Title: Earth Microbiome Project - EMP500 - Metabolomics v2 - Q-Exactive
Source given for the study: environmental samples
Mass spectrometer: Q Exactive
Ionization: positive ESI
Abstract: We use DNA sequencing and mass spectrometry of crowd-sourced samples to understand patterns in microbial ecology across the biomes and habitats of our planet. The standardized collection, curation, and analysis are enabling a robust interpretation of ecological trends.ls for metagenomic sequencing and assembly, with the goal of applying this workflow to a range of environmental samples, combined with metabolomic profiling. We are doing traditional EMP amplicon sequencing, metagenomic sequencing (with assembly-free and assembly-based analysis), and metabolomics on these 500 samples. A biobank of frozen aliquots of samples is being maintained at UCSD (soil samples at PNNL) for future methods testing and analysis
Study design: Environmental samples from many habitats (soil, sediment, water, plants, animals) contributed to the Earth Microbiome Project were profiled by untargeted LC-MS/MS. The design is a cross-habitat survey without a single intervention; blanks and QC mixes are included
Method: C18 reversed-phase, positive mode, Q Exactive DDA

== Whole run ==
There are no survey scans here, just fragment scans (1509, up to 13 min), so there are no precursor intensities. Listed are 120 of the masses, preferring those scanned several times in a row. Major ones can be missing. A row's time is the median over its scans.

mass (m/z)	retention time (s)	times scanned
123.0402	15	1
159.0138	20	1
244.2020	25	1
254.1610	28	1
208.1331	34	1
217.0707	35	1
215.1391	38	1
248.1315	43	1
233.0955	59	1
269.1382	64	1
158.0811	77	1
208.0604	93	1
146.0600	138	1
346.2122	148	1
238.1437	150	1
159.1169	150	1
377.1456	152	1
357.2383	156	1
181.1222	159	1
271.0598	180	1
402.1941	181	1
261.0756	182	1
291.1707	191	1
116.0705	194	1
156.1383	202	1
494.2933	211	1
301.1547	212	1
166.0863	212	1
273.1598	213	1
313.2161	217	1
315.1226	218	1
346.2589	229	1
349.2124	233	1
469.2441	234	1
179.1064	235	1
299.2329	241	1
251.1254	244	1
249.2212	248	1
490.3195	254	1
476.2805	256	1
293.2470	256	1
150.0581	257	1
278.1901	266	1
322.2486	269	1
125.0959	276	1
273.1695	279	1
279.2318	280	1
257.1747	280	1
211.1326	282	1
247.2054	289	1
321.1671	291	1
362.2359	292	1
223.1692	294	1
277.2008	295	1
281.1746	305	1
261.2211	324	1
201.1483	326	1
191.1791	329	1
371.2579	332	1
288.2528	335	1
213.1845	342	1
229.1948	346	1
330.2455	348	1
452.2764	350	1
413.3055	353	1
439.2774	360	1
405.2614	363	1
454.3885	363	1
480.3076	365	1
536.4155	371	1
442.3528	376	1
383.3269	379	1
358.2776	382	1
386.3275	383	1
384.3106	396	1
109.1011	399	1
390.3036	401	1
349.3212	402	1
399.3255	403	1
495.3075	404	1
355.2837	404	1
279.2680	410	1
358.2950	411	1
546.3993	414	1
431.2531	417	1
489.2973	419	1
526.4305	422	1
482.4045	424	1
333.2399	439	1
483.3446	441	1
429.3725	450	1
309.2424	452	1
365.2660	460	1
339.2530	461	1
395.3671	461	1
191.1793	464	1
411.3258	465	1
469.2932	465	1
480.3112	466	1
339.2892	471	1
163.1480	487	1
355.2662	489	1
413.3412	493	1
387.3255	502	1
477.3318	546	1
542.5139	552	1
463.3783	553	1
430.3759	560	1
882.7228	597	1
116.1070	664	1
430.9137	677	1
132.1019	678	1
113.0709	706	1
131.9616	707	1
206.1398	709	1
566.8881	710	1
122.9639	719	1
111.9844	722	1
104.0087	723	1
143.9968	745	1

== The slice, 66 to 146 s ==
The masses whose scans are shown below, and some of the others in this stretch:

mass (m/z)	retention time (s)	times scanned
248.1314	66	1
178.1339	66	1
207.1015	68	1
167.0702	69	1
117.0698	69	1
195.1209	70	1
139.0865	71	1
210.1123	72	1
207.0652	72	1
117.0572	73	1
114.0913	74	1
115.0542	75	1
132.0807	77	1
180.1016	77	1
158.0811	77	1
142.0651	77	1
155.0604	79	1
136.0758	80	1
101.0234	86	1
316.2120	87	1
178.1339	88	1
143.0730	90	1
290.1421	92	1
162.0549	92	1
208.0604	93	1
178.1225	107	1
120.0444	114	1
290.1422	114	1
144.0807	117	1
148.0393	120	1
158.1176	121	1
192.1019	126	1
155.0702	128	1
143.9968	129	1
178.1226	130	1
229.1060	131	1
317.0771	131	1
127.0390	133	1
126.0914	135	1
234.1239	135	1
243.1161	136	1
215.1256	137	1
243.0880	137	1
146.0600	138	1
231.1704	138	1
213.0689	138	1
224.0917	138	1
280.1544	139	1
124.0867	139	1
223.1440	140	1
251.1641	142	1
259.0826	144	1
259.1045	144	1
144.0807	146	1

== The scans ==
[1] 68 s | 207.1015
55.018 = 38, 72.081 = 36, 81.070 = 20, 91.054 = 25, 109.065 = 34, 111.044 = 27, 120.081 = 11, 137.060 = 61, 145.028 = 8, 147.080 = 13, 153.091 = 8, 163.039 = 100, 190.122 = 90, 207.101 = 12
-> Neutral losses: C2H4O2 to 147.080. By mass alone: 137.060 C8H9O2+, 111.044 C6H7O2+, 109.065 C7H9O+, 91.054 C7H7+, 81.070 C6H9+, 72.081 C4H10N+. Commonly read as 91.054 (benzyl or tropylium), though other structures fit. No confident formula. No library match.

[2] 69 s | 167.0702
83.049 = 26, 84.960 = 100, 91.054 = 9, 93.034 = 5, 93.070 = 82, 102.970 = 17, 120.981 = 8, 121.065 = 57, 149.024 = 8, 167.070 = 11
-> Ion formula C9H11O3+; adduct and structure open. Estimated probability 0.98.
Annotated peaks:
m/z 83.049 C5H7O+
m/z 91.054 C7H7+
m/z 93.034 C6H5O+
m/z 93.070 C7H9+
m/z 121.065 C8H9O+
m/z 167.070 C9H11O3+ precursor
Structure candidates for C9H10O3 [M+H]+, most likely first:
3-phenyllactic acid, O=C(O)C(O)Cc1ccccc1: 0.04
2-(4-hydroxyphenyl)propionic acid, CC(C(=O)O)c1ccc(O)cc1: 0.04
2-(4-methylphenoxy)acetic acid, Cc1ccc(OCC(=O)O)cc1: 0.04
none of these: 0.88

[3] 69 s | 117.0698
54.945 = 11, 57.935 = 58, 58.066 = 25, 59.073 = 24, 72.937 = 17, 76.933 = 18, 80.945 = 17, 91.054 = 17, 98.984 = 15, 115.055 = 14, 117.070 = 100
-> Tentative composition C9H9+. This spectrum alone may not be enough to confirm it.

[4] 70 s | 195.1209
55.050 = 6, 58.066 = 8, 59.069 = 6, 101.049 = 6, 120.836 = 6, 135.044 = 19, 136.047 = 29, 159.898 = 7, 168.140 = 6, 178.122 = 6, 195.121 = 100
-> Tentative composition C11H16NO2+. What was isolated is the M+1 isotope of that ion.

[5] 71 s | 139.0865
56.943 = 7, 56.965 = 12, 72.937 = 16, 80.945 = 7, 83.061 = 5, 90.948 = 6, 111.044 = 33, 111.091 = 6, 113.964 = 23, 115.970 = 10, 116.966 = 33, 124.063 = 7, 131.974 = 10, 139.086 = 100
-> Tentative composition C7H11N2O+. Some main peaks are unassigned, so the spectrum may be mixed.

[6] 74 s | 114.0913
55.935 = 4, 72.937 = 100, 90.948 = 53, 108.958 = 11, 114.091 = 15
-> Tentative composition C6H12NO+. Some main peaks are unassigned, so the spectrum may be mixed.

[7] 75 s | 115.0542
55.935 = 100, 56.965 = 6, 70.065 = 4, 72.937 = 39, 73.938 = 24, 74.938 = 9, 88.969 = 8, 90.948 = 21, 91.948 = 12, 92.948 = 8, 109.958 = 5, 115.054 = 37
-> Reads as inorganic or metal-containing ion. Estimated probability 0.80.

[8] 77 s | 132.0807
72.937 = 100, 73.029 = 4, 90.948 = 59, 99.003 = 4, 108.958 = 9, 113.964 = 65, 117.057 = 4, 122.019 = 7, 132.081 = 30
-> Tentative composition C9H10N+. Some main peaks are unassigned, so the spectrum may be mixed.

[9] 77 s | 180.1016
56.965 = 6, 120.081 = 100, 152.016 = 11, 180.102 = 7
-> Tentatively Methyl l-phenylalaninate, COC(=O)C(N)Cc1ccccc1 (C10H13NO2, [M+H]+). Estimated probability 0.58.
Annotated peaks:
m/z 120.081 C8H10N+
m/z 180.102 C10H14NO2+ precursor
Structure candidates for C10H13NO2 [M+H]+, most likely first:
Methyl l-phenylalaninate, COC(=O)C(N)Cc1ccccc1: 0.58
none of these: 0.42

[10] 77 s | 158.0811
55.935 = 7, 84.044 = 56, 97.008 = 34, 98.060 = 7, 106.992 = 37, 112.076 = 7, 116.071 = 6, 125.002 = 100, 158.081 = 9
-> C7H12NO3+; most likely C7H11NO3 as [M+H]+. No structure assigned. Some main peaks are unassigned, so the spectrum may be mixed.

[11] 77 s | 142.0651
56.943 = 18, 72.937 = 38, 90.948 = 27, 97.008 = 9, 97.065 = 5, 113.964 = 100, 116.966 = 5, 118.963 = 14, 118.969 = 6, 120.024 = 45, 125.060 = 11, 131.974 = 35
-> Reads as inorganic or metal-containing ion. Estimated probability 0.80.

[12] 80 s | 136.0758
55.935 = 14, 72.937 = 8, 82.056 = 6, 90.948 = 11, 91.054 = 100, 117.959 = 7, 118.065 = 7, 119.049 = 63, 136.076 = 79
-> Ion formula C8H10NO+; adduct and structure open. Estimated probability 1.00.
Annotated peaks:
m/z 91.054 C7H7+
m/z 118.065 C8H8N+
m/z 119.049 C8H7O+
m/z 136.076 C8H10NO+ precursor

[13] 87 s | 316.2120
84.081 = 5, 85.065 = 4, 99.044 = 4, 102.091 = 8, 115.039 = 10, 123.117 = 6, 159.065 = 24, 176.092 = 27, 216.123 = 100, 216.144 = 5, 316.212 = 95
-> Tentatively COC(=O)CCC(=O)OCCN1C(C)(C)CC(O)CC1(C)C (C16H29NO5, [M+H]+). Estimated probability 0.65.
Annotated peaks:
m/z 84.081 C5H10N+
m/z 85.065 C5H9O+
m/z 99.044 C5H7O2+
m/z 102.091 C5H12NO+
m/z 115.039 C5H7O3+
m/z 123.117 C9H15+
m/z 159.065 C7H11O4+
m/z 176.092 C7H14NO4+
m/z 216.123 C10H18NO4+
m/z 316.212 C16H30NO5+ precursor
Structure candidates for C16H29NO5 [M+H]+, most likely first:
COC(=O)CCC(=O)OCCN1C(C)(C)CC(O)CC1(C)C: 0.65
C=C(CC(=O)OC)OOCCN1C(C)(C)CC(O)CC1(C)C: 0.06
COC(=O)CCC(=O)OCCN1C(C)(C)CCC(O)C1(C)C: 0.03
none of these: 0.26

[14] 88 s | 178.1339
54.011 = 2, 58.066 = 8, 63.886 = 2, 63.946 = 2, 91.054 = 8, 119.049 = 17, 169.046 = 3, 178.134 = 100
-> Tentative composition C10H16N3+.

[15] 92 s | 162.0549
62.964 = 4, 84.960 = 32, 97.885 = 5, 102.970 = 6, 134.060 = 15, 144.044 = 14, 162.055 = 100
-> Tentative composition C9H8NO2+.

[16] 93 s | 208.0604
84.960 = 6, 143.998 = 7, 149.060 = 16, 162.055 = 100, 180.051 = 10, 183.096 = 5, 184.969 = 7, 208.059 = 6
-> C10H10NO4+; most likely C10H9NO4 as [M+H]+. No structure assigned. Estimated probability 0.89.
Annotated peaks:
m/z 149.060 C9H9O2+
m/z 162.055 C9H8NO2+
m/z 208.059 C10H10NO4+ precursor

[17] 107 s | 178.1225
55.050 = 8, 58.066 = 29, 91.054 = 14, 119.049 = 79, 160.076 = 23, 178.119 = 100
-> Neutral losses: C3H9N to 119.049. By mass alone: 91.054 C7H7+. Commonly read as 91.054 (benzyl or tropylium), though other structures fit. No confident formula. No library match.

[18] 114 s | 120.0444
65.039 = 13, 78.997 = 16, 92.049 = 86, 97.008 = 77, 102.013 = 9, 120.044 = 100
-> Tentatively 2-Aminobenzoic acid, Nc1ccccc1C(=O)O or a related isomer (C7H7NO2, [M+H-H2O]+).

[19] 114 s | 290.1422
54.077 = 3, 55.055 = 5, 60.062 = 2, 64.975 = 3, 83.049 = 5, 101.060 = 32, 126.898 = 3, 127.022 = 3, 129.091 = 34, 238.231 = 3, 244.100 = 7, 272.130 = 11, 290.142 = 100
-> Tentative composition C13H24NO4S+. Estimated probability 0.62.
Annotated peaks:
m/z 55.055 C4H7+
m/z 83.049 C5H7O+
m/z 101.060 C5H9O2+
m/z 127.022 C6H7OS+
m/z 129.091 C7H13O2+
m/z 244.100 C11H18NO3S+
m/z 272.130 C13H22NO3S+
m/z 290.142 C13H24NO4S+ precursor

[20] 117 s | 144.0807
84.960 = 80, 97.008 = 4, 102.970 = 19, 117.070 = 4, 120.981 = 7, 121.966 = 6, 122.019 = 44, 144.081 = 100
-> Tentative composition C10H10N+. Possibly formed in the source. Some main peaks are unassigned, so the spectrum may be mixed.

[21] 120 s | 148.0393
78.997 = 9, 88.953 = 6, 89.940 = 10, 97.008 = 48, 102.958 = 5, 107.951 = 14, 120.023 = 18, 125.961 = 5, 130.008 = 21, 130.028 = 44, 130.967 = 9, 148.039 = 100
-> C8H6NO2+; most likely C8H5NO2 as [M+H]+. No structure assigned.

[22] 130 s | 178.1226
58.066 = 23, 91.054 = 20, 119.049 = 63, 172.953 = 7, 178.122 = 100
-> Ion formula C11H16NO+; adduct and structure open. Estimated probability 1.00.
Annotated peaks:
m/z 58.066 C3H8N+
m/z 91.054 C7H7+
m/z 119.049 C8H7O+
m/z 178.122 C11H16NO+ precursor
Structure candidates for C11H16NO [M]+, most likely first:
(3-formylphenyl)methyl-trimethylazanium, C[N+](C)(C)Cc1cccc(C=O)c1: 0.34
(2-formylphenyl)methyl-trimethylazanium, C[N+](C)(C)Cc1ccccc1C=O: 0.27
trimethyl(phenacyl)azanium, C[N+](C)(C)CC(=O)c1ccccc1: 0.16
(4-formylphenyl)methyl-trimethylazanium, C[N+](C)(C)Cc1ccc(C=O)cc1: 0.04
none of these: 0.19

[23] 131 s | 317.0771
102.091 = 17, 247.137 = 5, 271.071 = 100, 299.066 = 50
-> Formula C15H12N2O6 ([M+H]+), rings plus double bonds: 11. No structure assigned.
Annotated peaks:
m/z 271.071 C14H11N2O4+
m/z 299.066 C15H11N2O5+

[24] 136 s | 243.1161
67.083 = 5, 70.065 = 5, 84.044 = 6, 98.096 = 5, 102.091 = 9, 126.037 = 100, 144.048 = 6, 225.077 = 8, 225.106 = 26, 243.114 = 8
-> Tentative composition C11H19N2O2S+. This ion alone may not settle the call. Estimated probability 0.80.
Annotated peaks:
m/z 70.065 C4H8N+
m/z 84.044 C4H6NO+
m/z 98.096 C6H12N+
m/z 102.091 C5H12NO+
m/z 126.037 C6H8NS+
m/z 144.048 C6H10NOS+
m/z 225.106 C11H17N2OS+
m/z 243.114 C11H19N2O2S+ precursor

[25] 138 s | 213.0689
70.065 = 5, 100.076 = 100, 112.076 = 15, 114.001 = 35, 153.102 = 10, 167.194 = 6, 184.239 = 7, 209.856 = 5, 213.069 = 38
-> C9H13N2O2S+; most likely C9H12N2O2S as [M+H]+. No structure assigned. Estimated probability 0.87.
Annotated peaks:
m/z 70.065 C4H8N+
m/z 100.076 C5H10NO+
m/z 112.076 C6H10NO+
m/z 114.001 C4H4NOS+
m/z 153.102 C8H13N2O+
m/z 213.069 C9H13N2O2S+ precursor

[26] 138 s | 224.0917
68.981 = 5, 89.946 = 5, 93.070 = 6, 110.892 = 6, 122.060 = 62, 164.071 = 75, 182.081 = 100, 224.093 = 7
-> C11H14NO4+; most likely C11H13NO4 as [M+H]+. No structure assigned. Estimated probability 0.97.
Annotated peaks:
m/z 93.070 C7H9+
m/z 122.060 C7H8NO+
m/z 164.071 C9H10NO2+
m/z 182.081 C9H12NO3+
m/z 224.093 C11H14NO4+ precursor
Structure candidates for C11H13NO4 [M+H]+, most likely first:
3-(3-acetamido-4-hydroxyphenyl)propanoic acid, CC(=O)Nc1cc(CCC(=O)O)ccc1O: 0.26
none of these: 0.74

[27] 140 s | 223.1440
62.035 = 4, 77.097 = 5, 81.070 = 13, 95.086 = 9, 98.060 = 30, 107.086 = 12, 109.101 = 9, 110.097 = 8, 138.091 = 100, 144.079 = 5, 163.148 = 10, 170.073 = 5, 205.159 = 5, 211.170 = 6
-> Ion formula C12H19N2O2+; adduct and structure open. Estimated probability 0.99.
Annotated peaks:
m/z 81.070 C6H9+
m/z 95.086 C7H11+
m/z 98.060 C5H8NO+
m/z 107.086 C8H11+
m/z 109.101 C8H13+
m/z 110.097 C7H12N+
m/z 138.091 C8H12NO+

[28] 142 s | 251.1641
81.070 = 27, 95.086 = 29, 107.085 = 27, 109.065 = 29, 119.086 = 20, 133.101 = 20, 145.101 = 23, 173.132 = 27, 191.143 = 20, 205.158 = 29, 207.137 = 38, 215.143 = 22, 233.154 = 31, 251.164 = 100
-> Ion formula C15H23O3+; adduct and structure open. Estimated probability 1.00.
Annotated peaks:
m/z 81.070 C6H9+
m/z 95.086 C7H11+
m/z 107.085 C8H11+
m/z 109.065 C7H9O+
m/z 119.086 C9H11+
m/z 133.101 C10H13+
m/z 145.101 C11H13+
m/z 173.132 C13H17+
m/z 191.143 C13H19O+
m/z 205.158 C14H21O+
m/z 207.137 C13H19O2+
m/z 215.143 C15H19O+
m/z 233.154 C15H21O2+
m/z 251.164 C15H23O3+ precursor

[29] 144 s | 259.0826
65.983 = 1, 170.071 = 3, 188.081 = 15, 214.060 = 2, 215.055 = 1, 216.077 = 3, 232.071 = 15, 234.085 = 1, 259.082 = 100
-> C12H11N4O3+; most likely C12H10N4O3 as [M+H]+. No structure assigned. Estimated probability 0.98.
Annotated peaks:
m/z 170.071 C10H8N3+
m/z 188.081 C10H10N3O+
m/z 216.077 C11H10N3O2+
m/z 232.071 C11H10N3O3+
m/z 259.082 C12H11N4O3+ precursor
Structure candidates for C12H10N4O3 [M+H]+, most likely first:
8-methoxy-7-methyl-1H-benzo[g]pteridine-2,4-dione, COc1cc2nc3[nH]c(=O)[nH]c(=O)c3nc2cc1C: 0.10
11-hydroxylumichrome, Cc1cc2nc3[nH]c(=O)[nH]c(=O)c3nc2cc1CO: 0.07
none of these: 0.83

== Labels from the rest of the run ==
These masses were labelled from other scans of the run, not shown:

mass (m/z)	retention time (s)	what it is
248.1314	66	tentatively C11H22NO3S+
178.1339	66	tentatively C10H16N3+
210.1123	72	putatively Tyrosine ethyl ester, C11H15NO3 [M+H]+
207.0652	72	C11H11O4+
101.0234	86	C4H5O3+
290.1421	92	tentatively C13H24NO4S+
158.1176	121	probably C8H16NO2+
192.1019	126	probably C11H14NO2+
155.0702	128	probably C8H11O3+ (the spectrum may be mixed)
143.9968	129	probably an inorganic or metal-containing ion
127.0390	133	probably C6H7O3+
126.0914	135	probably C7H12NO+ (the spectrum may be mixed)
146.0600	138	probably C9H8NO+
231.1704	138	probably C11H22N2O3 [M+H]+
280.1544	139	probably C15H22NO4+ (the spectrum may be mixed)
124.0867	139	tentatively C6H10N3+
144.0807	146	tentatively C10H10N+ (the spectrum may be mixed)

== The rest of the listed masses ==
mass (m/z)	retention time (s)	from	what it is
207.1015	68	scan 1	unknown
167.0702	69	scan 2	C9H11O3+
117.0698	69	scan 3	tentatively C9H9+
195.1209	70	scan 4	perhaps an isotope peak of C11H16NO2+
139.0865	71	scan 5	tentatively C7H11N2O+ (the spectrum may be mixed)
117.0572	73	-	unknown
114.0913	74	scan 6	tentatively C6H12NO+ (the spectrum may be mixed)
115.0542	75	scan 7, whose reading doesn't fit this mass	unknown
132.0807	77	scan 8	tentatively C9H10N+ (the spectrum may be mixed)
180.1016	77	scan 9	tentatively Methyl l-phenylalaninate, C10H13NO2 [M+H]+
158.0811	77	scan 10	probably C7H11NO3 [M+H]+ (the spectrum may be mixed)
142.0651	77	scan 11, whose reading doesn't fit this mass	unknown
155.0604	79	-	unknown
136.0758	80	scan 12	C8H10NO+
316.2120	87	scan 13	tentatively COC(=O)CCC(=O)OCCN1C(C)(C)CC(O)CC1(C)C, C16H29NO5 [M+H]+, usually a lab contaminant
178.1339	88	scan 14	tentatively C10H16N3+
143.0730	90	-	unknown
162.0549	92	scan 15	tentatively C9H8NO2+
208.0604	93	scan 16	probably C10H9NO4 [M+H]+
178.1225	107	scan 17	unknown
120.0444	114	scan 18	tentatively 2-Aminobenzoic acid or an isomer, C7H7NO2 [M+H-H2O]+
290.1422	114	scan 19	tentatively C13H24NO4S+
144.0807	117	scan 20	tentatively C10H10N+ (the spectrum may be mixed)
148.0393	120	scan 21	probably C8H5NO2 [M+H]+
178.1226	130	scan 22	C11H16NO+
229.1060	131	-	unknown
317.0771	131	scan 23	probably C15H12N2O6 [M+H]+
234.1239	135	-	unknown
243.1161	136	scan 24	tentatively C11H19N2O2S+
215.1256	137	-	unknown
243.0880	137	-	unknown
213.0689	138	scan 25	probably C9H12N2O2S [M+H]+
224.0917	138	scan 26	probably C11H13NO4 [M+H]+
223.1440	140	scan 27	C12H19N2O2+
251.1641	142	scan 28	C15H23O3+
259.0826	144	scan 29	probably C12H10N4O3 [M+H]+
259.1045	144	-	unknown